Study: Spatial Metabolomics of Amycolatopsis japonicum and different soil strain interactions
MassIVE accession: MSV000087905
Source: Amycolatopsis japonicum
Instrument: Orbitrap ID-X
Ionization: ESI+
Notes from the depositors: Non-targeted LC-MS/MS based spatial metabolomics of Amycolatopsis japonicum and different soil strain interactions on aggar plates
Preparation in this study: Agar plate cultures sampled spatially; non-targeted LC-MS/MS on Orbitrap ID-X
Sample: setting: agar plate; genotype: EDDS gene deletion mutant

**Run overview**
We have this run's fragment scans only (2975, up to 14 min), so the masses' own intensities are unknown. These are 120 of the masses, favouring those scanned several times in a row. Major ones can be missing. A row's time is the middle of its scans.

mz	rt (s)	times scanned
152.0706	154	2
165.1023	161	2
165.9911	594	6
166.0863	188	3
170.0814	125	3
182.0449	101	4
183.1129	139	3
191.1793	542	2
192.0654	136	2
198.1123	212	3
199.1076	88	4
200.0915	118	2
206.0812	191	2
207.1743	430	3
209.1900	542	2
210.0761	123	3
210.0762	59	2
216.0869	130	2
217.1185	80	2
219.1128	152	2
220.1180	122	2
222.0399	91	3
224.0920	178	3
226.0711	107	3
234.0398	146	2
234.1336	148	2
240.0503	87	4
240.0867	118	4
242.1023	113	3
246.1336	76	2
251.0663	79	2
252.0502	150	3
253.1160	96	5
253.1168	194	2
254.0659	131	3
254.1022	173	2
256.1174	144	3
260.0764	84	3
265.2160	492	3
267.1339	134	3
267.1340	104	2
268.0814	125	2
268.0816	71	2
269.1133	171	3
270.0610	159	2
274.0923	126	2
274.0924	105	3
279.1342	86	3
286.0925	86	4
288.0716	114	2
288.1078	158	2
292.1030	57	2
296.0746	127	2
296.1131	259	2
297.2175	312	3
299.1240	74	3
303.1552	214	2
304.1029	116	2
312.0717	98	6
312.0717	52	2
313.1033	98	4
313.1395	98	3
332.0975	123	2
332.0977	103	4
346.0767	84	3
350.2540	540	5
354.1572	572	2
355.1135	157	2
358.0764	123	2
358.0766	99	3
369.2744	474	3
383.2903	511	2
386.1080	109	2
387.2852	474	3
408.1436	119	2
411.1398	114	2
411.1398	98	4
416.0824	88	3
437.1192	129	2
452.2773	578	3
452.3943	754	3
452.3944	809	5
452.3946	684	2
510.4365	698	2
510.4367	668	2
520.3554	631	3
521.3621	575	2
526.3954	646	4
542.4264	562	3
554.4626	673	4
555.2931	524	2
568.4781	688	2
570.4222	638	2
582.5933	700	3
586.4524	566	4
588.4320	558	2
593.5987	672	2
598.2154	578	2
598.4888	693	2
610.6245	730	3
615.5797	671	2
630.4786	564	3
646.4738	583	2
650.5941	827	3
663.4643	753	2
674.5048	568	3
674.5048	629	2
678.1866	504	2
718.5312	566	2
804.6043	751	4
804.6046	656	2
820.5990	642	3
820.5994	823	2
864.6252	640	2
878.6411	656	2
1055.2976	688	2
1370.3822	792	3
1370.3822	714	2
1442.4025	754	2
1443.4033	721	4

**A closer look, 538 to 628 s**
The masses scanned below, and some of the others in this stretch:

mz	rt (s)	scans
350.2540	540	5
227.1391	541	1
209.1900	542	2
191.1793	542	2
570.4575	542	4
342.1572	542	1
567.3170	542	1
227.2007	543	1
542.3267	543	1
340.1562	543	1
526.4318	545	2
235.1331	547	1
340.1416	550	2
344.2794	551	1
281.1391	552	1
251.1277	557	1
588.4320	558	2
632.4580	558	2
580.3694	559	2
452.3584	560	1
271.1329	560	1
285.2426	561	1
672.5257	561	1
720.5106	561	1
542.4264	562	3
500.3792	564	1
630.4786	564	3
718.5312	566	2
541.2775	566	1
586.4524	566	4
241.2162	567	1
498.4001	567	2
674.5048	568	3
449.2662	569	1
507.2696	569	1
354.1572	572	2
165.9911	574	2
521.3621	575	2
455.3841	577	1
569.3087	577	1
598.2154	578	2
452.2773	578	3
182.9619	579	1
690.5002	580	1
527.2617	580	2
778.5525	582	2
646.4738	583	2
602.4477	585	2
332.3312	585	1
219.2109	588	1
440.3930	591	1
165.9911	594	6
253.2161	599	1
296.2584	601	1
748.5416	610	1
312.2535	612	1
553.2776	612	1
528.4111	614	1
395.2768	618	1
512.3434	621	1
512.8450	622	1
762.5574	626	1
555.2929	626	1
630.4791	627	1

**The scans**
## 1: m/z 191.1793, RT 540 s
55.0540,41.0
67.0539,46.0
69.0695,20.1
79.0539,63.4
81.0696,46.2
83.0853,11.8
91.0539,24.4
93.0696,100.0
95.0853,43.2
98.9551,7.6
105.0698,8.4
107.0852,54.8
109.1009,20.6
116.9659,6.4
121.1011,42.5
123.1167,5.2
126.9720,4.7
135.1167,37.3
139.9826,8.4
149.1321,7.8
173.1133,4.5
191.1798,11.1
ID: The ion is C14H23+. Confidence 1.00.
Peak formulas, by exact mass:
  191.1798 precursor
  149.1321 C11H17+ (loss of C3H6)
  135.1167 C10H15+ (loss of C4H8)
  123.1167 C9H15+ (loss of C5H8)
  121.1011 C9H13+ (loss of C5H10)
  109.1009 C8H13+ (loss of C6H10)
  107.0852 C8H11+ (loss of C6H12)
  105.0698 C8H9+ (loss of C6H14)
  95.0853 C7H11+ (loss of C7H12)
  93.0696 C7H9+ (loss of C7H14)
  91.0539 C7H7+
  83.0853 C6H11+
  81.0696 C6H9+
  79.0539 C6H7+
  69.0695 C5H9+
  67.0539 C5H7+
  55.0540 C4H7+

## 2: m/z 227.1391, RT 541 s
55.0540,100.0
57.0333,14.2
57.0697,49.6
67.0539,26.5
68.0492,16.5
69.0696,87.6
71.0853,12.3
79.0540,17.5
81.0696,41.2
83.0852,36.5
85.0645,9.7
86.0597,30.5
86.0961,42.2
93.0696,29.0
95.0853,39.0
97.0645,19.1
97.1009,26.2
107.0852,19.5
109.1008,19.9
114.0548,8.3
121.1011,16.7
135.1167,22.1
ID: C11H19N2O3+; most likely C11H18N2O3 as [M+H]+. No structure assigned. Confidence 0.93.
Peak formulas, by exact mass:
  135.1167 C10H15+ (loss of CH4N2O3)
  121.1011 C9H13+
  114.0548 C5H8NO2+
  109.1008 C8H13+
  107.0852 C8H11+
  97.1009 C7H13+
  97.0645 C6H9O+
  95.0853 C7H11+
  93.0696 C7H9+
  86.0961 C5H12N+
  86.0597 C4H8NO+
  85.0645 C5H9O+
  83.0852 C6H11+
  81.0696 C6H9+
  79.0540 C6H7+
  71.0853 C5H11+
  69.0696 C5H9+
  68.0492 C4H6N+
  67.0539 C5H7+
  57.0697 C4H9+
  57.0333 C3H5O+
  55.0540 C4H7+
Chance of each structure for C11H18N2O3 [M+H]+:
  cyclo(L-Leu-L-4-Hyp), CC(C)CC1NC(=O)C2CC(O)CN2C1=O: 0.06
  CC(C)CC1NC(=O)C2C(O)CCN2C1=O: 0.06
  CCC(C)C1NC(=O)C2CC(O)CN2C1=O: 0.05
  CCC(C)C1NC(=O)C2C(O)CCN2C1=O: 0.05
  none of these: 0.78

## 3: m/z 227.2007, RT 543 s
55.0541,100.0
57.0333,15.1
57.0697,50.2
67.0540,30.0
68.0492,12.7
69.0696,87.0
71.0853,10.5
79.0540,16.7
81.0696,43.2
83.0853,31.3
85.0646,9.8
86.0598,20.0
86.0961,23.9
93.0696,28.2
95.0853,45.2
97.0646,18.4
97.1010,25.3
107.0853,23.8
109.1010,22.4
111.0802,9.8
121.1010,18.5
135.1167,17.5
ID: Lipid FA 14:1 (C14H26O2, [M+H]+), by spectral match. Double-bond position and branching are not determined.
Peak formulas, by exact mass:
  121.1010 C9H13+
  111.0802 C7H11O+
  109.1010 C8H13+
  107.0853 C8H11+
  97.1010 C7H13+
  97.0646 C6H9O+
  95.0853 C7H11+
  93.0696 C7H9+
  85.0646 C5H9O+
  83.0853 C6H11+
  81.0696 C6H9+
  79.0540 C6H7+
  71.0853 C5H11+
  69.0696 C5H9+
  67.0540 C5H7+
  57.0697 C4H9+
  57.0333 C3H5O+
  55.0541 C4H7+

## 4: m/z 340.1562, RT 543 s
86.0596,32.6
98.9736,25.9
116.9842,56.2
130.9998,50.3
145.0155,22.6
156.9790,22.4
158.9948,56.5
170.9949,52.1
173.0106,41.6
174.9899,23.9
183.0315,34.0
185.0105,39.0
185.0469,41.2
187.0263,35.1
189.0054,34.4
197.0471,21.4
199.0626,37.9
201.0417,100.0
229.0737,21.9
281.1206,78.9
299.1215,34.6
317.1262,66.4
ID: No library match. Formula: undetermined. By mass alone: 86.0596 C4H8NO+.

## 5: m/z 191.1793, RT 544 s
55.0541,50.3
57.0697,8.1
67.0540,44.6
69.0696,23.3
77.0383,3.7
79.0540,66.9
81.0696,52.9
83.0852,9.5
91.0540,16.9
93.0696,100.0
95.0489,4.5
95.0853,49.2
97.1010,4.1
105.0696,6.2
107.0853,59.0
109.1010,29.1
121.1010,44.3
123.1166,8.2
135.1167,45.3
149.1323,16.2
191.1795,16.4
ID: Appears at about the same time as scan 3, and the two masses fit one molecule, C14H26O2, as [M+H]+ there and [M+H-2H2O]+ here. So this ion is probably C14H23+.
Peak formulas, by exact mass:
  191.1795 precursor
  149.1323 C11H17+ (loss of C3H6)
  135.1167 C10H15+ (loss of C4H8)
  123.1166 C9H15+ (loss of C5H8)
  121.1010 C9H13+ (loss of C5H10)
  109.1010 C8H13+ (loss of C6H10)
  107.0853 C8H11+ (loss of C6H12)
  105.0696 C8H9+ (loss of C6H14)
  97.1010 C7H13+ (loss of C7H10)
  95.0853 C7H11+ (loss of C7H12)
  93.0696 C7H9+ (loss of C7H14)
  91.0540 C7H7+
  83.0852 C6H11+
  81.0696 C6H9+
  79.0540 C6H7+
  69.0696 C5H9+
  67.0540 C5H7+
  57.0697 C4H9+
  55.0541 C4H7+

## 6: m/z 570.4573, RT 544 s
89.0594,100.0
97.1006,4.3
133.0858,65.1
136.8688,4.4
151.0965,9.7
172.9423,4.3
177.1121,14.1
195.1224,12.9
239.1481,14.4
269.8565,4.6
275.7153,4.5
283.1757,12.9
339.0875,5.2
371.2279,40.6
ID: C29H64NO9+; most likely C29H60O9 as [M+NH4]+. No structure assigned. Confidence 0.93.
Peak formulas, by exact mass:
  371.2279 C16H35O9+
  283.1757 C12H27O7+
  239.1481 C10H23O6+
  195.1224 C8H19O5+
  177.1121 C8H17O4+
  151.0965 C6H15O4+
  133.0858 C6H13O3+
  97.1006 C7H13+
  89.0594 C4H9O2+
Chance of each structure for C29H60O9 [M+NH4]+:
  CCCCCCCCCCCC(C)OCCOCCOCCOCCOCCOCCOCCOCCO: 0.26
  CCCCCCCCCCCCCOCCOCCOCCOCCOCCOCCOCCOCCO: 0.14
  CCCCCCCCCCC(CC)OCCOCCOCCOCCOCCOCCOCCOCCO (in silico): 0.04
  CCCCCCC(CCCCCC)OCCOCCOCCOCCOCCOCCOCCOCCO (in silico): 0.03
  none of these: 0.53

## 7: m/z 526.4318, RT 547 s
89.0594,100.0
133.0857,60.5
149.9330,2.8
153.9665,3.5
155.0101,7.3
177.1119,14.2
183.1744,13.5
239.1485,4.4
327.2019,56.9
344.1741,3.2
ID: C27H60NO8+; most likely C27H56O8 as [M+NH4]+. No structure assigned. Confidence 0.97. Likely class: Organooxygen compounds.
Peak formulas, by exact mass:
  327.2019 C14H31O8+
  239.1485 C10H23O6+
  183.1744 C12H23O+
Chance of each structure for C27H56O8 [M+NH4]+:
  CCCCCCCCCCCCCOCCOCCOCCOCCOCCOCCOCCO: 0.19
  CCCCCCCCCCCC(C)OCCOCCOCCOCCOCCOCCOCCO (in silico): 0.10
  none of these: 0.71

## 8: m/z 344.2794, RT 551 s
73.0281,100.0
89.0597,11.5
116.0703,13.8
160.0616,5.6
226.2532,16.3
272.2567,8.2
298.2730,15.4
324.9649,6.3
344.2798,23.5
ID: Tentative composition C19H38NO4+. Confidence 0.74.
Peak formulas, by exact mass:
  344.2798 precursor
  298.2730 C18H36NO2+ (loss of CH2O2)
  226.2532 C15H32N+
  116.0703 C5H10NO2+
  73.0281 C3H5O2+

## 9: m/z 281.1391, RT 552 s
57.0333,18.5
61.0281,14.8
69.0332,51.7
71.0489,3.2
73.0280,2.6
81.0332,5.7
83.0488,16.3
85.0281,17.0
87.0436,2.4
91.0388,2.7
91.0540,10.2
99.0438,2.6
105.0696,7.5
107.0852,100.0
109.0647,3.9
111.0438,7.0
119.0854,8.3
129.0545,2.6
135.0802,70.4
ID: The ion is C15H21O5+. Confidence 1.00.
Peak formulas, by exact mass:
  135.0802 C9H11O+
  119.0854 C9H11+
  111.0438 C6H7O2+
  107.0852 C8H11+
  105.0696 C8H9+
  91.0540 C7H7+
  85.0281 C4H5O2+
  83.0488 C5H7O+
  81.0332 C5H5O+
  69.0332 C4H5O+
  61.0281 C2H5O2+
  57.0333 C3H5O+
Chance of each structure for C15H22O6 [M+H-H2O]+:
  Cc1ccc(C2OC(CO)C(O)C(C(O)CO)O2)cc1C: 0.27
  Cc1ccc(C2OCC(O)C(C(O)C(O)CO)O2)cc1C: 0.09
  Cc1ccc(C2OCC(O)C(C(O)C(O)CO)O2)c(C)c1: 0.07
  none of these: 0.57

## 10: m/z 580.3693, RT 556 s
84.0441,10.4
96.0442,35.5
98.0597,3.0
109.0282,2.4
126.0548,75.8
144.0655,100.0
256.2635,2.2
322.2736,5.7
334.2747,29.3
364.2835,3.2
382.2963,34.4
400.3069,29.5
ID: C28H54NO11+; most likely C28H53NO11 as [M+H]+. No structure assigned. Confidence 0.99. Likely class: Organooxygen compounds.
Peak formulas, by exact mass:
  322.2736 C20H36NO2+
  144.0655 C6H10NO3+
  126.0548 C6H8NO2+
  96.0442 C5H6NO+
  84.0441 C4H6NO+
Chance of each structure for C28H53NO11 [M+H]+:
  CCCCCCCCCCCCCCCC(=O)NC1C(OC2OC(CO)C(O)C(O)C2O)OC(CO)C(O)C1O (in silico): 0.09
  CCCCCCCCCCCCCCCC(=O)NC1C(O)OC(CO)C(OC2OC(CO)C(O)C(O)C2O)C1O (in silico): 0.07
  CCCCCCCCCCCCCCCC(=O)NC1C(OC2C(O)C(O)C(O)C(O)C2O)OC(CO)C(O)C1O (in silico): 0.03
  none of these: 0.81

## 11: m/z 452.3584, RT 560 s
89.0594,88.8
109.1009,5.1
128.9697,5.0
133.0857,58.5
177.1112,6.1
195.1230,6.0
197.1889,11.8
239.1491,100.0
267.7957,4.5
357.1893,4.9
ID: C23H50NO7+; most likely C23H46O7 as [M+NH4]+. No structure assigned. Confidence 0.96.
Peak formulas, by exact mass:
  239.1491 C10H23O6+
  197.1889 C13H25O+
  195.1230 C8H19O5+
  177.1112 C8H17O4+
  133.0857 C6H13O3+
  109.1009 C8H13+
  89.0594 C4H9O2+

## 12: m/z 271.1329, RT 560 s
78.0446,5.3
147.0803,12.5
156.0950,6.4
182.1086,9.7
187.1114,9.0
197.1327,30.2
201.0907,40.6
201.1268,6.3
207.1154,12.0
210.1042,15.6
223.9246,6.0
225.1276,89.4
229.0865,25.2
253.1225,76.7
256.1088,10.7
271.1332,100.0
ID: The ion is C17H19O3+. Confidence 0.99.
Peak formulas, by exact mass:
  271.1332 precursor
  256.1088 C16H16O3+•
  253.1225 C17H17O2+ (loss of H2O)
  229.0865 C14H13O3+ (loss of C3H6)
  225.1276 C16H17O+ (loss of CH2O2)
  210.1042 C15H14O+•
  201.1268 C14H17O+ (loss of C3H2O2)
  201.0907 C13H13O2+ (loss of C4H6O)
  197.1327 C15H17+ (loss of C2H2O3)
  187.1114 C13H15O+ (loss of C4H4O2)
  182.1086 C14H14+•
  147.0803 C10H11O+

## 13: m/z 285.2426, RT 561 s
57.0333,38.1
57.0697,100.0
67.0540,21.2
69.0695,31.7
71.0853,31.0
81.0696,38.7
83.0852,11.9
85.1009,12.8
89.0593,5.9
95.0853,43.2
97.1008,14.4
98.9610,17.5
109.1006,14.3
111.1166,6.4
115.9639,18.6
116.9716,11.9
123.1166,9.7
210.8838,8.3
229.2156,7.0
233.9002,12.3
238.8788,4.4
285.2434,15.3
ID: The ion is C17H33O3+. Confidence 1.00.
Peak formulas, by exact mass:
  285.2434 precursor
  229.2156 C14H29O2+ (loss of C3H4O)
  123.1166 C9H15+
  111.1166 C8H15+
  109.1006 C8H13+
  97.1008 C7H13+
  95.0853 C7H11+
  85.1009 C6H13+
  83.0852 C6H11+
  81.0696 C6H9+
  71.0853 C5H11+
  69.0695 C5H9+
  67.0540 C5H7+
  57.0697 C4H9+
  57.0333 C3H5O+

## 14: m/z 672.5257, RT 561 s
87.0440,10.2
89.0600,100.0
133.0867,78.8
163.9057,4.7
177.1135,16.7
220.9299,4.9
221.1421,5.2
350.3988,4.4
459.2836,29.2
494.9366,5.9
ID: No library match. Formula: undetermined. By mass alone: 89.0600 C4H9O2+, 87.0440 C4H7O2+. Commonly read as 89.0600 (polyethylene glycol unit), though other structures fit.

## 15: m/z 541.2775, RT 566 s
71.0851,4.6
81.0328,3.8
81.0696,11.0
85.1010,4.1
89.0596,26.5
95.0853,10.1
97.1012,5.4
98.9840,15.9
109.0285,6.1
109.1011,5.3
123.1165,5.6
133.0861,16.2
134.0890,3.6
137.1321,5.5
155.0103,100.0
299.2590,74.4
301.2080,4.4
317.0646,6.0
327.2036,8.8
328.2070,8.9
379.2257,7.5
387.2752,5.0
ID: A weak lead: LPI 15:0, C24H47O12P, [M+H-H2O]+. Confidence 0.65.
Peak formulas, by exact mass:
  155.0103 C3H8O5P+
  137.1321 C10H17+
  133.0861 C6H13O3+
  123.1165 C9H15+
  109.1011 C8H13+
  109.0285 C6H5O2+
  98.9840 H4O4P+
  97.1012 C7H13+
  95.0853 C7H11+
  89.0596 C4H9O2+
  85.1010 C6H13+
  81.0696 C6H9+
  71.0851 C5H11+

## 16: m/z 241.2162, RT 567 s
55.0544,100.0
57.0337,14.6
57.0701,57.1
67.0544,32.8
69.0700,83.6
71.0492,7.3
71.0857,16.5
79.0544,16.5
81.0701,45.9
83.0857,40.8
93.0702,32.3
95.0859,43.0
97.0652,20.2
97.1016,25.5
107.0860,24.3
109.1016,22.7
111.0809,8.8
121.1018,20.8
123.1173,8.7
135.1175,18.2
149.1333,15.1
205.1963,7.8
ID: The ion is C15H29O2+. Confidence 0.99.
Peak formulas, by exact mass:
  123.1173 C9H15+
  121.1018 C9H13+
  111.0809 C7H11O+
  109.1016 C8H13+
  107.0860 C8H11+
  97.1016 C7H13+
  97.0652 C6H9O+
  95.0859 C7H11+
  93.0702 C7H9+
  83.0857 C6H11+
  81.0701 C6H9+
  79.0544 C6H7+
  71.0857 C5H11+
  71.0492 C4H7O+
  69.0700 C5H9+
  67.0544 C5H7+
  57.0701 C4H9+
  57.0337 C3H5O+
  55.0544 C4H7+

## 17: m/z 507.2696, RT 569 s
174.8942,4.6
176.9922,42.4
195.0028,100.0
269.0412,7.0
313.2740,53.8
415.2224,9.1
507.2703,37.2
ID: Lipid LPG 16:0 (C22H45O9P, [M+Na]+); chains and positions are not fixed. Confidence 0.92.
Peak formulas, by exact mass:
  507.2703 precursor
  313.2740 C19H37O3+
  195.0028 C3H9NaO6P+
  176.9922 C3H7NaO5P+

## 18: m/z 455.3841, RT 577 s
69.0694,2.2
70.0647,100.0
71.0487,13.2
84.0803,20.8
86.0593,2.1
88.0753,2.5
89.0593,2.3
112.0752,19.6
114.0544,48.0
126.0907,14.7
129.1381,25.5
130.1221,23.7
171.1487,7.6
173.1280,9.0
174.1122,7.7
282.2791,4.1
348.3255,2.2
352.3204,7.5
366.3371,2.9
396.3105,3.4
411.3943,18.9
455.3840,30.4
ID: The ion is C26H51N2O4+. Confidence 0.99.
Peak formulas, by exact mass:
  455.3840 precursor
  411.3943 C25H51N2O2+ (loss of CO2)
  352.3204 C22H42NO2+
  282.2791 C18H36NO+
  174.1122 C8H16NO3+
  173.1280 C8H17N2O2+
  171.1487 C9H19N2O+
  130.1221 C7H16NO+
  129.1381 C7H17N2+
  126.0907 C7H12NO+
  114.0544 C5H8NO2+
  112.0752 C6H10NO+
  84.0803 C5H10N+
  71.0487 C4H7O+
  70.0647 C4H8N+

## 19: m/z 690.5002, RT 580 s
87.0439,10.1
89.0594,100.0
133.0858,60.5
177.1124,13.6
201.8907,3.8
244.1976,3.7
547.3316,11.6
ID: C33H72NO13+; most likely C33H68O13 as [M+NH4]+. No structure assigned. Confidence 0.93.
Peak formulas, by exact mass:
  547.3316 C24H51O13+
  177.1124 C8H17O4+
  133.0858 C6H13O3+
  89.0594 C4H9O2+
  87.0439 C4H7O2+
Chance of each structure for C33H68O13 [M+NH4]+:
  CCCCCCCCCOCCOCCOCCOCCOCCOCCOCCOCCOCCOCCOCCOCCO: 0.53
  none of these: 0.47

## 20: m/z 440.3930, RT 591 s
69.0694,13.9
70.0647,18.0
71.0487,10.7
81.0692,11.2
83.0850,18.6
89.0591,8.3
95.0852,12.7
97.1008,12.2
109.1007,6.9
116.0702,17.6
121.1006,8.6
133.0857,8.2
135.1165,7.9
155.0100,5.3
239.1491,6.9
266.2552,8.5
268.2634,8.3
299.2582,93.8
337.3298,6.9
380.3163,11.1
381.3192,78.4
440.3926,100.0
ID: The ion is C26H51N2O3+. What was isolated is the M+1 isotope of that ion. Confidence 0.95.

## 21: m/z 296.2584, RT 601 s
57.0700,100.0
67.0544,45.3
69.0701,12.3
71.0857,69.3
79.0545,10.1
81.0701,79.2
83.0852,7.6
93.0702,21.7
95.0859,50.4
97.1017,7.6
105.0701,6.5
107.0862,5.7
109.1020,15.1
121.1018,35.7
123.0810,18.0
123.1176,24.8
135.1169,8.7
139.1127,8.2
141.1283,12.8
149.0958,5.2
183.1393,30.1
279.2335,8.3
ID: C18H34NO2+; most likely C18H30O2 as [M+NH4]+. No structure assigned. Confidence 0.71.
Peak formulas, by exact mass:
  149.0958 C10H13O+
  135.1169 C10H15+
  123.1176 C9H15+
  123.0810 C8H11O+
  121.1018 C9H13+
  109.1020 C8H13+
  107.0862 C8H11+
  105.0701 C8H9+
  97.1017 C7H13+
  95.0859 C7H11+
  93.0702 C7H9+
  83.0852 C6H11+
  81.0701 C6H9+
  79.0545 C6H7+
  71.0857 C5H11+
  69.0701 C5H9+
  67.0544 C5H7+
  57.0700 C4H9+

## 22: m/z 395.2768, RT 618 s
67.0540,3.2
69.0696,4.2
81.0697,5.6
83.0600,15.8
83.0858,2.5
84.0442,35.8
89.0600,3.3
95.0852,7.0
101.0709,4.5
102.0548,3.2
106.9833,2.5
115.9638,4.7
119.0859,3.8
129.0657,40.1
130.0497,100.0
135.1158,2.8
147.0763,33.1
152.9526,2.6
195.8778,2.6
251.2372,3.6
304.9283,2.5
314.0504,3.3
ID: Tentative composition C21H40NaO5+. Another ion of the same compound would help confirm this. Some main peaks are unassigned, so the spectrum may be mixed.

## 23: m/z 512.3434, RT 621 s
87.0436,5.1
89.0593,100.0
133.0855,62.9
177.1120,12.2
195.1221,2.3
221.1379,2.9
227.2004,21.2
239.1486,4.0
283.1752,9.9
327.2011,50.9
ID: Tentative composition C24H50NO10+. Confidence 0.67.
Peak formulas, by exact mass:
  327.2011 C14H31O8+
  283.1752 C12H27O7+
  239.1486 C10H23O6+
  227.2004 C14H27O2+
  177.1120 C8H17O4+
  133.0855 C6H13O3+
  89.0593 C4H9O2+
  87.0436 C4H7O2+

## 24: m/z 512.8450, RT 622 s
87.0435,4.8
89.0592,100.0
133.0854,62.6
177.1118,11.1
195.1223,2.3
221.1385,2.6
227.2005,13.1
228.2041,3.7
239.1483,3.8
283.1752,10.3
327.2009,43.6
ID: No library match. Formula: undetermined. By mass alone: 133.0854 C6H13O3+, 89.0592 C4H9O2+. Commonly read as 133.0854 (polyethylene glycol unit), 89.0592 (polyethylene glycol unit), though other structures fit.

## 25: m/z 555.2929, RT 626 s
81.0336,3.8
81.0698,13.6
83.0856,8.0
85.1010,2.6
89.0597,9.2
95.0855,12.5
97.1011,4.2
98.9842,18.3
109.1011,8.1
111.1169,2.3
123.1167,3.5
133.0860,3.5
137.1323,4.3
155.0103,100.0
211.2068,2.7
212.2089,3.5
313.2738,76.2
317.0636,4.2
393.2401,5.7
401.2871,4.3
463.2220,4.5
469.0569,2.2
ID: Probably LPI 16:0, C25H49O12P, as [M+H-H2O]+. Confidence 0.81.
Peak formulas, by exact mass:
  393.2401 C19H38O6P+
  317.0636 C9H18O10P+
  313.2738 C19H37O3+
  155.0103 C3H8O5P+
  137.1323 C10H17+
  109.1011 C8H13+
  98.9842 H4O4P+
  97.1011 C7H13+
  95.0855 C7H11+
  89.0597 C4H9O2+
  83.0856 C6H11+
  81.0698 C6H9+

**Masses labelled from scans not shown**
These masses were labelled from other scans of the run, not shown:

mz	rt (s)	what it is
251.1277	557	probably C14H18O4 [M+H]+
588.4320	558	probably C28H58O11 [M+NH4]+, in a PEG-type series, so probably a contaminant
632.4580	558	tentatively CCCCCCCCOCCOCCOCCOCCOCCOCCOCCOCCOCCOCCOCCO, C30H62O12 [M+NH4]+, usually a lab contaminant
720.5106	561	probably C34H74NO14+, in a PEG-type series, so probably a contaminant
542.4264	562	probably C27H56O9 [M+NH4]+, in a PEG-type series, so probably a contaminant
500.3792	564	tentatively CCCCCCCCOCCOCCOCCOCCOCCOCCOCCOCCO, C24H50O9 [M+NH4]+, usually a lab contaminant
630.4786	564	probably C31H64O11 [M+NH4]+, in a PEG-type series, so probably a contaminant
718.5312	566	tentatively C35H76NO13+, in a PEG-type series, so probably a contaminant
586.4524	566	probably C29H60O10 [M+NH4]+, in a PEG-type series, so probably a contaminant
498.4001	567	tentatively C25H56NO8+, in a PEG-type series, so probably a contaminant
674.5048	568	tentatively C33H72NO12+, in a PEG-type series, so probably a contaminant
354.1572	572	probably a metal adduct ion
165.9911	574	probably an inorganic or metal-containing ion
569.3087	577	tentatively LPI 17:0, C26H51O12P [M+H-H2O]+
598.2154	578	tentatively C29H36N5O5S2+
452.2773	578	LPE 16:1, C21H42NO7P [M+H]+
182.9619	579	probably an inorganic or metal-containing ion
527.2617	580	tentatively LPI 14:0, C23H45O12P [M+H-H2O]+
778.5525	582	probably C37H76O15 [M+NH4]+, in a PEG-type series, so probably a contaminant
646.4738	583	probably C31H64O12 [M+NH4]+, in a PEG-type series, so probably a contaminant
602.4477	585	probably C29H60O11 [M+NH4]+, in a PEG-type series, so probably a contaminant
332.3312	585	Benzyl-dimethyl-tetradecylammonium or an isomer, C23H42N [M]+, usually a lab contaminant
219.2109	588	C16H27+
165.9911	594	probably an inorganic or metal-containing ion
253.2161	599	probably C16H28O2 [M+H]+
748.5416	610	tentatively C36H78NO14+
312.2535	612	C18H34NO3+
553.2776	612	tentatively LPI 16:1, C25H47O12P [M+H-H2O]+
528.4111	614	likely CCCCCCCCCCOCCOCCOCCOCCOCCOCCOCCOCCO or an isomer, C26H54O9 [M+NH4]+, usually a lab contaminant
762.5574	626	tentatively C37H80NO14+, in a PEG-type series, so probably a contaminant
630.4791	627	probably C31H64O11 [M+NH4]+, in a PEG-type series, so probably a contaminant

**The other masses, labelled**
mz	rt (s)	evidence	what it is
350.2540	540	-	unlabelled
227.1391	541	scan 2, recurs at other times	probably C11H18N2O3 [M+H]+ (perhaps background, or a peak's tail)
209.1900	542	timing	probably [M+H-H2O]+ of the molecule that gives 227.2007 (putatively FA 14:1)
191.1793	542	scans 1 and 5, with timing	probably [M+H-2H2O]+ of the molecule that gives 227.2007 (putatively FA 14:1)
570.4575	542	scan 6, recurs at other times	probably C29H60O9 [M+NH4]+ (perhaps background, or a peak's tail)
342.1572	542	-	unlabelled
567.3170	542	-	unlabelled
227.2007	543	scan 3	putatively FA 14:1, C14H26O2 [M+H]+
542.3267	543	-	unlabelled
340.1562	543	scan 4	unlabelled
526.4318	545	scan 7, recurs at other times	probably C27H56O8 [M+NH4]+ (perhaps background, or a peak's tail)
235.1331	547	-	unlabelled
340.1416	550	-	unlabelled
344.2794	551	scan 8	tentatively C19H38NO4+
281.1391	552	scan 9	C15H21O5+
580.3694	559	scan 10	probably C28H53NO11 [M+H]+
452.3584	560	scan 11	probably C23H46O7 [M+NH4]+
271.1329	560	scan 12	C17H19O3+
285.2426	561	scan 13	C17H33O3+
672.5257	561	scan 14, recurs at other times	unlabelled (perhaps background, or a peak's tail)
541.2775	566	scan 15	tentatively LPI 15:0, C24H47O12P [M+H-H2O]+
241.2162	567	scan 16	C15H29O2+
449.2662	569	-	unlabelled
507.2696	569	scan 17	LPG 16:0, C22H45O9P [M+Na]+
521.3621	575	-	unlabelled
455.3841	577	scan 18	C26H51N2O4+
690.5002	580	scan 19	probably C33H68O13 [M+NH4]+, in a PEG-type series, so probably a contaminant
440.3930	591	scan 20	perhaps an isotope peak of C26H51N2O3+
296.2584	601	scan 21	probably C18H30O2 [M+NH4]+
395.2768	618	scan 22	tentatively C21H40NaO5+ (the spectrum may be mixed)
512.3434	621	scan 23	tentatively C24H50NO10+
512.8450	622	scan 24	unlabelled
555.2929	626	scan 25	likely LPI 16:0, C25H49O12P [M+H-H2O]+

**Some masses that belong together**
- At 543 s, 3 masses probably come from one molecule, putatively FA 14:1 (C14H26O2): 227.2007 [M+H]+, 209.1900 [M+H-H2O]+ and 191.1793 [M+H-2H2O]+.